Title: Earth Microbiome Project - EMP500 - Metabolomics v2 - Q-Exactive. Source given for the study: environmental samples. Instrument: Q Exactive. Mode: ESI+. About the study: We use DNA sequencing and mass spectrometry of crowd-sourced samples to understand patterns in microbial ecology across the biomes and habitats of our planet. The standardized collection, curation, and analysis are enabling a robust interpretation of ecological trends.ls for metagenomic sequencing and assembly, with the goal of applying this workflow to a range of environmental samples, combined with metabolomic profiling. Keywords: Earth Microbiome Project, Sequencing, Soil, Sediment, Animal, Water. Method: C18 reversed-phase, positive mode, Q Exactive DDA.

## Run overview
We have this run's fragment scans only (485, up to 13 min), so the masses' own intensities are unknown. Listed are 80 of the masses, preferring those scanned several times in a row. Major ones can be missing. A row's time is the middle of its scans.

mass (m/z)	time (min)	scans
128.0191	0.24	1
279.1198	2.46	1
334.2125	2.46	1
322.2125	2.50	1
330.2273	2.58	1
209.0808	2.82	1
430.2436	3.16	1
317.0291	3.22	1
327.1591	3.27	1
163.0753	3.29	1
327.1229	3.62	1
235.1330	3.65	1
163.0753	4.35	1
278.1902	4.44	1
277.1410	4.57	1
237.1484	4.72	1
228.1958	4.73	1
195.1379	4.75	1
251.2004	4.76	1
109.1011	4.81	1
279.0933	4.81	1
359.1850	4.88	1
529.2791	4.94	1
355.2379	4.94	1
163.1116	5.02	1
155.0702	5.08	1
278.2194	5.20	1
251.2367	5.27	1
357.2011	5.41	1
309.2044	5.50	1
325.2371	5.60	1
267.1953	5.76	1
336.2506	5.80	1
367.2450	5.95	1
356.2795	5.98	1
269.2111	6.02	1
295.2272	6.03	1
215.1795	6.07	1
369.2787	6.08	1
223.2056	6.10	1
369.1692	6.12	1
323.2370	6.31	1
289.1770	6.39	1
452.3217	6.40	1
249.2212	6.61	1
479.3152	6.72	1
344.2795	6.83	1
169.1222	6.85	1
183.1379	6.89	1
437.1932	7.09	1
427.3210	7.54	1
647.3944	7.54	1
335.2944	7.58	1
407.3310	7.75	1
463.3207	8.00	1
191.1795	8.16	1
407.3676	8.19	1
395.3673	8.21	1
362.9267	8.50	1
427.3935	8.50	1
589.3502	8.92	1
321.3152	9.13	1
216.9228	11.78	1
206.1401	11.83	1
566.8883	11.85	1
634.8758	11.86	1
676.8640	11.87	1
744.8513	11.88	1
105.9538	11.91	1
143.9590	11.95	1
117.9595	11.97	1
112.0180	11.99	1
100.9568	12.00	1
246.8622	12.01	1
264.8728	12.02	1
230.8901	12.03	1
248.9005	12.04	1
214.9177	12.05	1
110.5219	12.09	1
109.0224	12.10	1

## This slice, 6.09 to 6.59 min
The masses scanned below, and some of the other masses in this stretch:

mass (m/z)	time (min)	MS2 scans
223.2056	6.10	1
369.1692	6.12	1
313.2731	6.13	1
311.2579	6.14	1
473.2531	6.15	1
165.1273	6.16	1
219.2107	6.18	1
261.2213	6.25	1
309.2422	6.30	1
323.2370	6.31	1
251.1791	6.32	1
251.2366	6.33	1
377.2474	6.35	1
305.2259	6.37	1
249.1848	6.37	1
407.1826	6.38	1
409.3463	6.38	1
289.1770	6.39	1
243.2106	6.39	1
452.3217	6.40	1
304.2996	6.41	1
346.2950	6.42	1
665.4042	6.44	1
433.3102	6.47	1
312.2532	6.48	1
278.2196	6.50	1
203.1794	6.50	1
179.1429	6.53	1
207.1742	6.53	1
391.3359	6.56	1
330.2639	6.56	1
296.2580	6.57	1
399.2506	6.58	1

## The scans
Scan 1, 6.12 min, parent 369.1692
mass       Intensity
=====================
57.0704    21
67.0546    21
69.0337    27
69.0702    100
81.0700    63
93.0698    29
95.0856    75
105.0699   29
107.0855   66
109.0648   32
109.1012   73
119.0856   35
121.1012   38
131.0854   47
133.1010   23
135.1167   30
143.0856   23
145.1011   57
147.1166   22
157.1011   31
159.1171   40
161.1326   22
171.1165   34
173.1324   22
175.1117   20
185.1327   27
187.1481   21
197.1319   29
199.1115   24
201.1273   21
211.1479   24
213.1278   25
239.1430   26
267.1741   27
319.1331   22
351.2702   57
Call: Ion formula probably C22H25O5+.
Fragment ions:
319.1331: C21H19O3+
267.1741: C19H23O+ (C3H2O4 lost)
239.1430: C17H19O+ (C5H6O4 lost)
213.1278: C15H17O+ (C7H8O4 lost)
211.1479: C16H19+ (C6H6O5 lost)
201.1273: C14H17O+ (C8H8O4 lost)
199.1115: C14H15O+ (C8H10O4 lost)
197.1319: C15H17+ (C7H8O5 lost)
187.1481: C14H19+ (C8H6O5 lost)
185.1327: C14H17+ (C8H8O5 lost)
175.1117: C12H15O+ (C10H10O4 lost)
173.1324: C13H17+ (C9H8O5 lost)
171.1165: C13H15+ (C9H10O5 lost)
161.1326: C12H17+
159.1171: C12H15+
157.1011: C12H13+
147.1166: C11H15+
145.1011: C11H13+
143.0856: C11H11+
135.1167: C10H15+
133.1010: C10H13+
131.0854: C10H11+
119.0856: C9H11+
109.1012: C8H13+
109.0648: C7H9O+
107.0855: C8H11+
105.0699: C8H9+
95.0856: C7H11+
93.0698: C7H9+
81.0700: C6H9+
69.0702: C5H9+
69.0337: C4H5O+
67.0546: C5H7+
57.0704: C4H9+

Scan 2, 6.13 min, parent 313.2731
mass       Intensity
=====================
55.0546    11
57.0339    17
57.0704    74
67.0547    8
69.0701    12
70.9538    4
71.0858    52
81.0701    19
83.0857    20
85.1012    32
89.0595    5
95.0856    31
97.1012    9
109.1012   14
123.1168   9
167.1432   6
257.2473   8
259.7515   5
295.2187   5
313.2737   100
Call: Likely the lipid MG 16:0 (C19H38O4, [M+H-H2O]+).
Fragment ions:
313.2737: precursor
257.2473: C16H33O2+ (C3H4O lost)
167.1432: C11H19O+ (C8H18O2 lost)
123.1168: C9H15+ (C10H22O3 lost)
109.1012: C8H13+
97.1012: C7H13+
95.0856: C7H11+
85.1012: C6H13+
83.0857: C6H11+
81.0701: C6H9+
71.0858: C5H11+
69.0701: C5H9+
67.0547: C5H7+
57.0704: C4H9+
57.0339: C3H5O+
55.0546: C4H7+

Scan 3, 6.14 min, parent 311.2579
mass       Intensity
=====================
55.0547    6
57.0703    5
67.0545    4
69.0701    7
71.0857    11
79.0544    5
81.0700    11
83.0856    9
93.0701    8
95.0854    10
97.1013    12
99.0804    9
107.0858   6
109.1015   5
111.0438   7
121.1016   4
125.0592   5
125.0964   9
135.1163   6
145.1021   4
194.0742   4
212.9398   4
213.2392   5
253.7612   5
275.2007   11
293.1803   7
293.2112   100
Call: Composition C19H35O3+; not identified further. Much of the strong signal is not assigned to this ion.

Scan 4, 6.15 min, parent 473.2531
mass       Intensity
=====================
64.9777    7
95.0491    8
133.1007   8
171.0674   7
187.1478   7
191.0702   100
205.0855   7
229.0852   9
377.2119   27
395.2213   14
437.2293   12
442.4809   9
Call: Ion formula probably C27H37O7+.
Structure candidates for C27H36O7 [M+H]+, most likely first:
Fumagillin, COC(=O)C=CC=CC=CC=CC(=O)OC1CCC2(CO2)C(C2(C)OC2CC=C(C)C)C1OC, p=0.13
none of these, p=0.87
Fragment ions:
395.2213: C25H31O4+ (C2H6O3 lost)
377.2119: C25H29O3+
229.0852: C14H13O3+
205.0855: C12H13O3+
191.0702: C11H11O3+
187.1478: C14H19+
133.1007: C10H13+
95.0491: C6H7O+

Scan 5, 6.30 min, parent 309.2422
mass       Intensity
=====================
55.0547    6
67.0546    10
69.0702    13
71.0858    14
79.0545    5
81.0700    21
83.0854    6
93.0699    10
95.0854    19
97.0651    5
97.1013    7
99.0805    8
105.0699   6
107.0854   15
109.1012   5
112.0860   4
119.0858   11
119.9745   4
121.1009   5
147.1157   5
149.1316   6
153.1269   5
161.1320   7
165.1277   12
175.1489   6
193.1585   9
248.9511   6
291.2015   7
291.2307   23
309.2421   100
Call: C19H33O3+; most likely C19H32O3 as [M+H]+. No structure assigned.
Fragment ions:
309.2421: precursor
193.1585: C13H21O+ (C6H12O2 lost)
175.1489: C13H19+ (C6H14O3 lost)
165.1277: C11H17O+ (C8H16O2 lost)
161.1320: C12H17+ (C7H16O3 lost)
153.1269: C10H17O+ (C9H16O2 lost)
149.1316: C11H17+ (C8H16O3 lost)
119.0858: C9H11+ (C10H22O3 lost)
109.1012: C8H13+
107.0854: C8H11+
105.0699: C8H9+
99.0805: C6H11O+
97.1013: C7H13+
97.0651: C6H9O+
95.0854: C7H11+
93.0699: C7H9+
83.0854: C6H11+
81.0700: C6H9+
79.0545: C6H7+
71.0858: C5H11+
69.0702: C5H9+
67.0546: C5H7+
55.0547: C4H7+

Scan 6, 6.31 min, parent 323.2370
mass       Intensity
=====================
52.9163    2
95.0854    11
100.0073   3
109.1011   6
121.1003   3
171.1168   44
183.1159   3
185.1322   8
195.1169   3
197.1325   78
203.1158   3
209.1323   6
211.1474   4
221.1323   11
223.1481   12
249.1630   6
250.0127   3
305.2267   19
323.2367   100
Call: Composition C23H31O+; not identified further.
Fragment ions:
323.2367: precursor
305.2267: C23H29+ (H2O lost)
249.1630: C19H21+ (C4H10O lost)
223.1481: C17H19+ (C6H12O lost)
221.1323: C17H17+ (C6H14O lost)
211.1474: C16H19+ (C7H12O lost)
209.1323: C16H17+ (C7H14O lost)
197.1325: C15H17+ (C8H14O lost)
185.1322: C14H17+ (C9H14O lost)
171.1168: C13H15+ (C10H16O lost)
109.1011: C8H13+
95.0854: C7H11+

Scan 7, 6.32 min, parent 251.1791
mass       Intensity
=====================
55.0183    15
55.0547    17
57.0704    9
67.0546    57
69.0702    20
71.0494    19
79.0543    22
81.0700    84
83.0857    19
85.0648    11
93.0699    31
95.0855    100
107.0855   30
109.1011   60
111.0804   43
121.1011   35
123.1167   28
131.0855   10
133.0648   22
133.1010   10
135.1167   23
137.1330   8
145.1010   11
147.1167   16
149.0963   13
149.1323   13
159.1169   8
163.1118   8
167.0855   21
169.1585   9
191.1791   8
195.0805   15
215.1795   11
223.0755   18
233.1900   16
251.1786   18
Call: Ion formula probably C19H23+. This scan alone may not settle the call.
Fragment ions:
251.1786: precursor
167.0855: C13H11+ (C6H12 lost)
159.1169: C12H15+ (C7H8 lost)
149.1323: C11H17+ (C8H6 lost)
147.1167: C11H15+ (C8H8 lost)
145.1010: C11H13+ (C8H10 lost)
137.1330: C10H17+ (C9H6 lost)
135.1167: C10H15+ (C9H8 lost)
133.1010: C10H13+ (C9H10 lost)
131.0855: C10H11+ (C9H12 lost)
123.1167: C9H15+ (C10H8 lost)
109.1011: C8H13+ (C11H10 lost)
107.0855: C8H11+ (C11H12 lost)
95.0855: C7H11+ (C12H12 lost)
93.0699: C7H9+ (C12H14 lost)
83.0857: C6H11+ (C13H12 lost)
81.0700: C6H9+ (C13H14 lost)
79.0543: C6H7+ (C13H16 lost)
69.0702: C5H9+ (C14H14 lost)
67.0546: C5H7+ (C14H16 lost)
57.0704: C4H9+ (C15H14 lost)
55.0547: C4H7+ (C15H16 lost)

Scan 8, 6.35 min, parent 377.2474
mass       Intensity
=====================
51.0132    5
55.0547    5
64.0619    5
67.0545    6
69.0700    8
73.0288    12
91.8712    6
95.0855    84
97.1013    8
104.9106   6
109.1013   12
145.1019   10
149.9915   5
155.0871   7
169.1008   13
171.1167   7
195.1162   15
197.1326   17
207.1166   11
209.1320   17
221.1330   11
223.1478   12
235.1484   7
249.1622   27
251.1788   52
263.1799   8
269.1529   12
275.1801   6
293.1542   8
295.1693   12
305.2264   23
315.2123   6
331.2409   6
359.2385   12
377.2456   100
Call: Ion formula probably C26H33O2+.
Fragment ions:
377.2456: precursor
305.2264: C23H29+ (C3H4O2 lost)
295.1693: C20H23O2+ (C6H10 lost)
293.1542: C20H21O2+ (C6H12 lost)
275.1801: C21H23+ (C5H10O2 lost)
269.1529: C18H21O2+ (C8H12 lost)
263.1799: C20H23+ (C6H10O2 lost)
251.1788: C19H23+ (C7H10O2 lost)
235.1484: C18H19+ (C8H14O2 lost)
223.1478: C17H19+ (C9H14O2 lost)
221.1330: C17H17+ (C9H16O2 lost)
209.1320: C16H17+ (C10H16O2 lost)
207.1166: C16H15+ (C10H18O2 lost)
197.1326: C15H17+ (C11H16O2 lost)
195.1162: C15H15+ (C11H18O2 lost)
171.1167: C13H15+
169.1008: C13H13+
145.1019: C11H13+
109.1013: C8H13+
97.1013: C7H13+
95.0855: C7H11+
73.0288: C3H5O2+
69.0700: C5H9+
67.0545: C5H7+
55.0547: C4H7+

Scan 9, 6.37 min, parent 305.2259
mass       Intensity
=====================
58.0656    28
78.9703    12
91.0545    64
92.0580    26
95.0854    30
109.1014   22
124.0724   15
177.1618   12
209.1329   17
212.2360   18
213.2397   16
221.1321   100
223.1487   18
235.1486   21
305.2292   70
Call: Ion formula probably C23H29+. This ion alone may not settle the call.
Fragment ions:
305.2292: precursor
235.1486: C18H19+ (C5H10 lost)
223.1487: C17H19+ (C6H10 lost)
221.1321: C17H17+ (C6H12 lost)
209.1329: C16H17+ (C7H12 lost)
109.1014: C8H13+ (C15H16 lost)
95.0854: C7H11+
91.0545: C7H7+

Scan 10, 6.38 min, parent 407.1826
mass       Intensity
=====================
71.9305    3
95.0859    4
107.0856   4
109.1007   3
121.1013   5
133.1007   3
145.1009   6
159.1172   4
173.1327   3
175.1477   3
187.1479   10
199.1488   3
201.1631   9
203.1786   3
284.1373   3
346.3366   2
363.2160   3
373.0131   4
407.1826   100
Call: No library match. Formula: undetermined. Small ions: 173.1327 C13H17+, 159.1172 C12H15+, 145.1009 C11H13+, 133.1007 C10H13+, 109.1007 C8H13+, 107.0856 C8H11+, 95.0859 C7H11+.

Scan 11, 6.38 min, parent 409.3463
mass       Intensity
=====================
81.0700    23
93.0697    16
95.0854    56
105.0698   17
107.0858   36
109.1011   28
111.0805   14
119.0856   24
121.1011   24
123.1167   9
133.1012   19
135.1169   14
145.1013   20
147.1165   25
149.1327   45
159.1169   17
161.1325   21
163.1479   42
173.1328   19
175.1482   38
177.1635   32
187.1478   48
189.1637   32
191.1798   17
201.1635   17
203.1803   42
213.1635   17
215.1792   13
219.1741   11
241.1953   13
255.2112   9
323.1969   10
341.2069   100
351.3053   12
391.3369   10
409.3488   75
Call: Composition C29H45O+; not identified further.
Fragment ions:
409.3488: precursor
391.3369: C29H43+ (H2O lost)
351.3053: C26H39+ (C3H6O lost)
255.2112: C19H27+ (C10H18O lost)
241.1953: C18H25+ (C11H20O lost)
219.1741: C15H23O+ (C14H22 lost)
215.1792: C16H23+ (C13H22O lost)
213.1635: C16H21+ (C13H24O lost)
203.1803: C15H23+
201.1635: C15H21+
191.1798: C14H23+
189.1637: C14H21+
187.1478: C14H19+
177.1635: C13H21+
175.1482: C13H19+
173.1328: C13H17+
163.1479: C12H19+
161.1325: C12H17+
159.1169: C12H15+
149.1327: C11H17+
147.1165: C11H15+
145.1013: C11H13+
135.1169: C10H15+
133.1012: C10H13+
123.1167: C9H15+
119.0856: C9H11+
111.0805: C7H11O+
109.1011: C8H13+
107.0858: C8H11+
105.0698: C8H9+
95.0854: C7H11+
93.0697: C7H9+
81.0700: C6H9+

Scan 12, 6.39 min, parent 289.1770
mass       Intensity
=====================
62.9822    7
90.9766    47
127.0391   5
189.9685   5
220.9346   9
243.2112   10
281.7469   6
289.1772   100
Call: Likely inorganic or metal-containing ion.

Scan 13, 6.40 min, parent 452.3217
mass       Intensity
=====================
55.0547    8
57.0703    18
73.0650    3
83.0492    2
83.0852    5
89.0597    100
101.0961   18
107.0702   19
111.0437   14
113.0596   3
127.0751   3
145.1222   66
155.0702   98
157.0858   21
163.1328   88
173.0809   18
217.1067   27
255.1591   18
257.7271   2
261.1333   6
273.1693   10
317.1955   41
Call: Likely Bis[2-(2-butoxyethoxy)ethyl] hexandioate, CCCCOCCOCCOC(=O)CCCCC(=O)OCCOCCOCCCC (C22H42O8, [M+NH4]+).
Structure candidates for C22H42O8 [M+NH4]+, most likely first:
Bis[2-(2-butoxyethoxy)ethyl] hexandioate, CCCCOCCOCCOC(=O)CCCCC(=O)OCCOCCOCCCC, p=0.71
bis[2-(2-butoxyethoxy)ethyl] 2-propylpropanedioate, CCCCOCCOCCOC(=O)C(CCC)C(=O)OCCOCCOCCCC, p=0.03
none of these, p=0.26
Fragment ions:
217.1067: C10H17O5+
173.0809: C8H13O4+
163.1328: C8H19O3+
157.0858: C8H13O3+
155.0702: C8H11O3+
145.1222: C8H17O2+
111.0437: C6H7O2+
107.0702: C4H11O3+
101.0961: C6H13O+
89.0597: C4H9O2+
83.0852: C6H11+
57.0703: C4H9+
55.0547: C4H7+

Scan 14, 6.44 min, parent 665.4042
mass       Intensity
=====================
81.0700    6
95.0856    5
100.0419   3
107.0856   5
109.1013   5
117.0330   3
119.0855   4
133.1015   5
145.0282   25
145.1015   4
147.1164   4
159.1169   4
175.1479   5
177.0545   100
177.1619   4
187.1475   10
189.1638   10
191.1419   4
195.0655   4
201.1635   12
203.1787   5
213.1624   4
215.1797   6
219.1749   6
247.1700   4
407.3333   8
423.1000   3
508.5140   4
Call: C40H57O8+; most likely C40H56O8 as [M+H]+. No structure assigned. Likely class: Prenol lipids.
Structure candidates for C40H56O8 [M+H]+, most likely first:
3-O-trans-Feruloyleuscaphic acid, COc1cc(C=CC(=O)OC2C(O)CC3(C)C(CCC4(C)C3CC=C3C5C(C(=O)O)(CCC(C)C5(C)O)CCC34C)C2(C)C)ccc1O, p=0.14
COc1cc(C=CC(=O)OCC2(C)C(O)C(O)CC3(C)C2CCC2(C)C3CC=C3C4CC(C)(C)CCC4(C(=O)O)CCC32C)ccc1O (in silico), p=0.03
none of these, p=0.83
Fragment ions:
247.1700: C16H23O2+
219.1749: C15H23O+
215.1797: C16H23+
203.1787: C15H23+
201.1635: C15H21+
195.0655: C10H11O4+
189.1638: C14H21+
187.1475: C14H19+
177.0545: C10H9O3+
175.1479: C13H19+
159.1169: C12H15+
145.1015: C11H13+
145.0282: C9H5O2+
133.1015: C10H13+
109.1013: C8H13+
107.0856: C8H11+
95.0856: C7H11+
81.0700: C6H9+

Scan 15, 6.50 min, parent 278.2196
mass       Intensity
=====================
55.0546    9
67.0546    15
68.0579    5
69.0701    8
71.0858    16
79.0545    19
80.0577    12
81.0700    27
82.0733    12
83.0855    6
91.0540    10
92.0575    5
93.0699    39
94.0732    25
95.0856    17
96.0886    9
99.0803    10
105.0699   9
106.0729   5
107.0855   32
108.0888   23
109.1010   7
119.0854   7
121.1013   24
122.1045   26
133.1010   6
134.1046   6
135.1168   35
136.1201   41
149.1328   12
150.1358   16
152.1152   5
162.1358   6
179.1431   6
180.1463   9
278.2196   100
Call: Composition C18H29O2+; not identified further. The selected precursor is its M+1 isotope peak.

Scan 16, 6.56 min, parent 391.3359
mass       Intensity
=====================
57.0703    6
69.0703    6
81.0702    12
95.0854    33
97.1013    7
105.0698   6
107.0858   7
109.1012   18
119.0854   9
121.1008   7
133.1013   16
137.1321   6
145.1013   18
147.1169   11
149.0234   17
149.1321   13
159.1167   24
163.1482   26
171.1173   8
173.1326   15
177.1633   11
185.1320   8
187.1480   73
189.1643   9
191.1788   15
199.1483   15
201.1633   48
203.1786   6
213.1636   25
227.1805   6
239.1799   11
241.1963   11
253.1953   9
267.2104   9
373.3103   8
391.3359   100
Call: Ion formula probably C29H43+.
Fragment ions:
391.3359: precursor
267.2104: C20H27+ (C9H16 lost)
253.1953: C19H25+ (C10H18 lost)
239.1799: C18H23+ (C11H20 lost)
213.1636: C16H21+ (C13H22 lost)
203.1786: C15H23+ (C14H20 lost)
201.1633: C15H21+ (C14H22 lost)
199.1483: C15H19+ (C14H24 lost)
191.1788: C14H23+
189.1643: C14H21+
187.1480: C14H19+
185.1320: C14H17+
177.1633: C13H21+
173.1326: C13H17+
171.1173: C13H15+
163.1482: C12H19+
159.1167: C12H15+
149.1321: C11H17+
147.1169: C11H15+
145.1013: C11H13+
137.1321: C10H17+
133.1013: C10H13+
119.0854: C9H11+
109.1012: C8H13+
107.0858: C8H11+
105.0698: C8H9+
97.1013: C7H13+
95.0854: C7H11+
81.0702: C6H9+
69.0703: C5H9+
57.0703: C4H9+

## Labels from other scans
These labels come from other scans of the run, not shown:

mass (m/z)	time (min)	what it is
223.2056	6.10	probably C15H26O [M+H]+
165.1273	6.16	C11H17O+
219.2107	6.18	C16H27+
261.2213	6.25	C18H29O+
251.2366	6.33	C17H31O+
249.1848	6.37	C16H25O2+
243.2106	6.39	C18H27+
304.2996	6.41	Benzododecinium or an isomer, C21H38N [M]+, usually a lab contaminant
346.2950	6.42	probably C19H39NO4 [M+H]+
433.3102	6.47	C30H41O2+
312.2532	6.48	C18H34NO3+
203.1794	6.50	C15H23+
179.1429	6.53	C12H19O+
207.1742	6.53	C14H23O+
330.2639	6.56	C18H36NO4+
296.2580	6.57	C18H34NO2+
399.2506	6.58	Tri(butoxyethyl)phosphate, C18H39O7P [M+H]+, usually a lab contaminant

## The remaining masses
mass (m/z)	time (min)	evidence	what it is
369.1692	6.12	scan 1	tentatively C22H25O5+
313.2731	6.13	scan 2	likely MG 16:0, C19H38O4 [M+H-H2O]+
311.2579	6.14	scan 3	probably C19H35O3+ (the spectrum may be mixed)
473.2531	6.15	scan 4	tentatively C27H37O7+
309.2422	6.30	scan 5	probably C19H32O3 [M+H]+
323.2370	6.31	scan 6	C23H31O+
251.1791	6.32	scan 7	tentatively C19H23+
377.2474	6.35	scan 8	tentatively C26H33O2+
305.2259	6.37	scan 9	tentatively C23H29+
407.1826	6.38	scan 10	unlabelled
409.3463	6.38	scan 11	C29H45O+
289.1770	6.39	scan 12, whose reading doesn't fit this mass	unlabelled
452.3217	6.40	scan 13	likely Bis[2-(2-butoxyethoxy)ethyl] hexandioate, C22H42O8 [M+NH4]+, usually a lab contaminant
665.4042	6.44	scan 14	probably C40H56O8 [M+H]+
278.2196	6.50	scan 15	perhaps an isotope peak of C18H29O2+
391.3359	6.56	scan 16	tentatively C29H43+